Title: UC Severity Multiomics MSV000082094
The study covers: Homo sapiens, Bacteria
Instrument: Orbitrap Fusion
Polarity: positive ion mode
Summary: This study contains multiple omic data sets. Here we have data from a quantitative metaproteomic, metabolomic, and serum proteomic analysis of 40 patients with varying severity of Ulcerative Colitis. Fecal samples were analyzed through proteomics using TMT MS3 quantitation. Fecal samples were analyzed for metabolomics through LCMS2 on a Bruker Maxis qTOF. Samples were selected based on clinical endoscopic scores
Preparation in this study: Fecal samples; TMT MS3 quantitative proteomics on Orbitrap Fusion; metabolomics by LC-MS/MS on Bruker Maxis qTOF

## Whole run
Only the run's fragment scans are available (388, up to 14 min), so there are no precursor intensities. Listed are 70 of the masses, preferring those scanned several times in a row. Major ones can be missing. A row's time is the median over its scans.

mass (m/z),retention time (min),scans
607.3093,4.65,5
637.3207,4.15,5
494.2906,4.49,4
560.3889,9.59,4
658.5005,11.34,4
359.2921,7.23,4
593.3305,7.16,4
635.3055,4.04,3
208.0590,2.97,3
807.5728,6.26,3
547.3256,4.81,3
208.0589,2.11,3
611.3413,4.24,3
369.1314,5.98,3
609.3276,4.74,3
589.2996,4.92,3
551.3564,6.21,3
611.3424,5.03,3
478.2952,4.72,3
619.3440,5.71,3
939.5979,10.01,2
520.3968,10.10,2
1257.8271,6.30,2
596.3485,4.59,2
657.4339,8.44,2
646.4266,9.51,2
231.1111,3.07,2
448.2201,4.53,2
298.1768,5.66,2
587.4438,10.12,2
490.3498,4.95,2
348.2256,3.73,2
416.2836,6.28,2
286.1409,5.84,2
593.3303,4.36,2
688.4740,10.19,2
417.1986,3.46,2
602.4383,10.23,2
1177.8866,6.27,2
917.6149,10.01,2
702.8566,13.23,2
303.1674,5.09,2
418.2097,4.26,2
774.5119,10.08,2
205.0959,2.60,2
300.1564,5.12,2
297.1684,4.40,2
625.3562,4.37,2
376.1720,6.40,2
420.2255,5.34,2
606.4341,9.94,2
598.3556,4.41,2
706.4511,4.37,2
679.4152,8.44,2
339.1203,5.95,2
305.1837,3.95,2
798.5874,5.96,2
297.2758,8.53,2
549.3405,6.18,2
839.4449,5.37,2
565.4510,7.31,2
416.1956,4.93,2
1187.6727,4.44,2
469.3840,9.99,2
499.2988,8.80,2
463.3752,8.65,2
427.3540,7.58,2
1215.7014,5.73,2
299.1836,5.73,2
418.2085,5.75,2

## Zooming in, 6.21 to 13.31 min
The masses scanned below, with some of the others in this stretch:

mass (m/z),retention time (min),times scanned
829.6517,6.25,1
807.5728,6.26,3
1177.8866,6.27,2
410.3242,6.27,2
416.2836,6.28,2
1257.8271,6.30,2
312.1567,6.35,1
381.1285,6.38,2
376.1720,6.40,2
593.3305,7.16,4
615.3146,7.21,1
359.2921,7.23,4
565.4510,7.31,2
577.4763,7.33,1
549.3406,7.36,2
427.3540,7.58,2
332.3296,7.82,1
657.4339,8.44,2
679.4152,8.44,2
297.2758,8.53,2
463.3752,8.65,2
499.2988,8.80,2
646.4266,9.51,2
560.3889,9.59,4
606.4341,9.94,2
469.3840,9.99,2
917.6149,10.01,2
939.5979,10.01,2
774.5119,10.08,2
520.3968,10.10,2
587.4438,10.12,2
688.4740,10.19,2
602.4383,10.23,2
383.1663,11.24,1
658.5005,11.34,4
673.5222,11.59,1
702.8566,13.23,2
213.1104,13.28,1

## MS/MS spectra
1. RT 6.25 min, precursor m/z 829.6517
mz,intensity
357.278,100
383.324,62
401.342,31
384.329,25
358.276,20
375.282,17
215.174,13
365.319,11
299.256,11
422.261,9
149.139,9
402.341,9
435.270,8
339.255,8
Low-mass fragments fit 149.139 C5H17N4O+.

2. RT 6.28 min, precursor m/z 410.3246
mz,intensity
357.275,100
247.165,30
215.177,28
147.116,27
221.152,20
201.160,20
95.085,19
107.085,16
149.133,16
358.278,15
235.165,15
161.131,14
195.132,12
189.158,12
Likely Deoxycholic acid, CC(CCC(=O)O)C1CCC2C3CCC4CC(O)CCC4(C)C3CC(O)C12C or a close isomer (C24H40O4, [M+NH4]+). Class: Steroids and steroid derivatives.
Peak formulas, by exact mass:
95.085 = C7H11+
107.085 = C8H11+
147.116 = C11H15+
161.131 = C12H17+
215.177 = C16H23+
221.152 = C14H21O2+
357.275 = C24H37O2+ (2 H2O + NH3 lost)
Structure candidates for C24H40O4 [M+NH4]+, most likely first:
39% Deoxycholic acid, CC(CCC(=O)O)C1CCC2C3CCC4CC(O)CCC4(C)C3CC(O)C12C
8% Hyodeoxycholic acid, CC(CCC(=O)O)C1CCC2C3CC(O)C4CC(O)CCC4(C)C3CCC12C
8% ChenoDeoxyCholic acid, CC(CCC(=O)O)C1CCC2C3C(O)CC4CC(O)CCC4(C)C3CCC12C
4% CC(CCC(=O)O)C1CCC2C3CCC4CC(O)CCC4(C)C3C(O)CC12C
4% 11beta,12beta-Dihydroxy-5beta-cholan-24-oic Acid, CC(CCC(=O)O)C1CCC2C3CCC4CCCCC4(C)C3C(O)C(O)C12C
37% not listed

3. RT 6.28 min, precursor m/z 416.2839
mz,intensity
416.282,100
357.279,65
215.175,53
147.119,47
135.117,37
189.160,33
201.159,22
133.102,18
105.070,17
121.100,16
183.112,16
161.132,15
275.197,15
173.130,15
Low-mass fragments fit 161.132 C12H17+, 135.117 C10H15+, 105.070 C8H9+.

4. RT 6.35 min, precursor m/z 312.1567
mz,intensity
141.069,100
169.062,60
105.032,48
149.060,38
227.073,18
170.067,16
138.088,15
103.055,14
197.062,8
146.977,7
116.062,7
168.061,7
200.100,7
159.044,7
The ion is C19H22NO3+. Class: Benzodioxoles. A better scan would help confirm this.
Peak formulas, by exact mass:
103.055 = C8H7+
105.032 = C7H5O+
141.069 = C11H9+
159.044 = C10H7O2+

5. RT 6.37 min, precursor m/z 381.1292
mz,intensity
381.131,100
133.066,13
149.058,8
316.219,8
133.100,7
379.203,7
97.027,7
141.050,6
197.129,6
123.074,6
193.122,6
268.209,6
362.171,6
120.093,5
Ion formula probably C20H22NaO6+. A better scan would help confirm this.

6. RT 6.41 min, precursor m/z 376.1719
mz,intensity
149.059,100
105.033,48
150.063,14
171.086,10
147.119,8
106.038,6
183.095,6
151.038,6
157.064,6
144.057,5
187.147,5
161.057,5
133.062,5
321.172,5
Ion formula probably C20H26NO6+.
Peak formulas, by exact mass:
105.033 = C7H5O+
149.059 = C9H9O2+
151.038 = C8H7O3+
157.064 = C11H9O+
187.147 = C14H19+

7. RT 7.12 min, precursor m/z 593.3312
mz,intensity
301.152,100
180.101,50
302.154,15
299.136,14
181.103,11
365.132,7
Likely formula C33H44N4O6 ([M+H]+, ion C33H45N4O6+). Class: Tetrapyrroles and derivatives. A better scan would help confirm this.
Peak formulas, by exact mass:
180.101 = C10H14NO2+
299.136 = C17H19N2O3+
301.152 = C17H21N2O3+

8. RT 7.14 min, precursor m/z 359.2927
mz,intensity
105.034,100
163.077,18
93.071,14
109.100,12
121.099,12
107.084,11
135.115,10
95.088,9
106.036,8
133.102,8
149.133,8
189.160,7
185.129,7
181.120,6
The ion is C24H39O2+. A better scan would help confirm this.
Peak formulas, by exact mass:
105.034 = C7H5O+
107.084 = C8H11+
109.100 = C8H13+
135.115 = C10H15+
181.120 = C11H17O2+

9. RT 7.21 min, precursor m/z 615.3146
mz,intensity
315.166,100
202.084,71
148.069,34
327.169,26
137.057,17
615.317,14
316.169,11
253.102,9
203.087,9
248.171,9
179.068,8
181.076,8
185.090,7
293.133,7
Elutes with scan 7, and together they fit one molecule, C33H44N4O6, as [M+H]+ there and [M+Na]+ here. The ion is then C33H44N4NaO6+.
Peak formulas, by exact mass:
137.057 = C6H10NaO2+
181.076 = C12H9N2+
185.090 = C8H13N2O3+
248.171 = C12H23N3NaO+
253.102 = C11H18NaO5+
615.317 = C33H44N4NaO6+ (precursor)
Structure candidates for C33H44N4O6 [M+Na]+, most likely first:
14% C=CC1=C(C)C(Cc2[nH]c(CC3=C(CCC(=O)O)C(C)C(=CC4NC(=O)C(C)C4CC)N3)c(CCC(=O)O)c2C)NC1=O
86% not listed

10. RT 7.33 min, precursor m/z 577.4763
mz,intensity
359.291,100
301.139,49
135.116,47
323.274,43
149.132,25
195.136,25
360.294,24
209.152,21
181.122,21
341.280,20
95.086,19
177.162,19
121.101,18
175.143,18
Low-mass fragments fit 149.132 C11H17+, 135.116 C10H15+, 121.101 C9H13+.

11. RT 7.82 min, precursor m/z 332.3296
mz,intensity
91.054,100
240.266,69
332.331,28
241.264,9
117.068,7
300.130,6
Tentatively Benzyl-dimethyl-tetradecylammonium, CCCCCCCCCCCCCC[N+](C)(C)Cc1ccccc1 or a related isomer (C23H42N, [M]+). Class: Benzene and substituted derivatives.
Peak formulas, by exact mass:
91.054 = C7H7+
117.068 = C9H9+
240.266 = C16H34N+ (C7H8 lost)
332.331 = C23H42N+ (precursor)

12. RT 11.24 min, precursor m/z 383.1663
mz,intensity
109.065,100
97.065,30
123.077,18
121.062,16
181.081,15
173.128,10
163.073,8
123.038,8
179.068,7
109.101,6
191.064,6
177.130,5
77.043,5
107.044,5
Low-mass fragments fit 109.101 C8H13+, 97.065 C6H9O+.

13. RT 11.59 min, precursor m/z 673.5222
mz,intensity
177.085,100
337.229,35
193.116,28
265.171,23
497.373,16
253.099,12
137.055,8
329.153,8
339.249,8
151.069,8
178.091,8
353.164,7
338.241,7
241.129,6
Candidate ion formulas, none certain: C37H74N2O6P+, score 0.38.

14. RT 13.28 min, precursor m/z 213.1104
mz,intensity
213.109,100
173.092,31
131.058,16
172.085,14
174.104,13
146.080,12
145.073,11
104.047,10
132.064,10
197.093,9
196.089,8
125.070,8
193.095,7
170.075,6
Low-mass fragments fit 146.080 C6H12NO3+.

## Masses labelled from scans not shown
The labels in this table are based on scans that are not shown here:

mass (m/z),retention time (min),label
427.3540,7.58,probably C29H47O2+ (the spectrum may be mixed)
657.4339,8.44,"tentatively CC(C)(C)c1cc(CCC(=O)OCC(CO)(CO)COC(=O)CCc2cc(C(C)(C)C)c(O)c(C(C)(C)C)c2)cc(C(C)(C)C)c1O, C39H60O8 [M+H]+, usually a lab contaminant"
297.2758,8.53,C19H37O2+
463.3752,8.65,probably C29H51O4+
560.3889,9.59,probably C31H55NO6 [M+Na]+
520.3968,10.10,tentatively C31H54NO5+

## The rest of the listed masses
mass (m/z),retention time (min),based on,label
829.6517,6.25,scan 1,no label
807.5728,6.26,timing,probably [2M+Na]+ of the molecule that gives 410.3242 (likely Deoxycholic acid or an isomer)
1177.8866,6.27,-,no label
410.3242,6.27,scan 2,"likely Deoxycholic acid or an isomer, C24H40O4 [M+NH4]+"
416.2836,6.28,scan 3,no label
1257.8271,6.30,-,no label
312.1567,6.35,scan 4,probably C19H22NO3+
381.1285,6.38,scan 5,tentatively C20H22NaO6+
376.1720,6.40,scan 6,tentatively C20H26NO6+
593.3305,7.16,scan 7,probably C33H44N4O6 [M+H]+
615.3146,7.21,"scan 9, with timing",probably [M+Na]+ of the molecule that gives 593.3305 (C33H44N4O6)
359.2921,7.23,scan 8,probably C24H39O2+
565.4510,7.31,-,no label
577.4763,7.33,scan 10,no label
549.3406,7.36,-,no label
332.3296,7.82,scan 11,"tentatively Benzyl-dimethyl-tetradecylammonium or an isomer, C23H42N [M]+, usually a lab contaminant"
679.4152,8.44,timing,"probably [M+Na]+ of the molecule that gives 657.4339 (C39H60O8), usually a lab contaminant"
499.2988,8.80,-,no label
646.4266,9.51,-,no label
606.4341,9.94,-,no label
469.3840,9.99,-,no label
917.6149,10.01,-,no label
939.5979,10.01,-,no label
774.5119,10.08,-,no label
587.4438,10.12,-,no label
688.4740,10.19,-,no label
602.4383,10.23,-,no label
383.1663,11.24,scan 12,no label
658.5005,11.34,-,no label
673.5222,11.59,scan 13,no label
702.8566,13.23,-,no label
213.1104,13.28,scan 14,no label

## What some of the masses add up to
- At 6.27 min, 2 masses probably come from one molecule, likely Deoxycholic acid or an isomer (C24H40O4): 410.3242 [M+NH4]+ and 807.5728 [2M+Na]+.
- At 7.16 min, 2 masses probably come from one molecule, C33H44N4O6: 593.3305 [M+H]+ and 615.3146 [M+Na]+.
- At 8.44 min, 2 masses probably come from one molecule, tentatively CC(C)(C)c1cc(CCC(=O)OCC(CO)(CO)COC(=O)CCc2cc(C(C)(C)C)c(O)c(C(C)(C)C)c2)cc(C(C)(C)C)c1O (C39H60O8), usually a lab contaminant: 657.4339 [M+H]+ and 679.4152 [M+Na]+.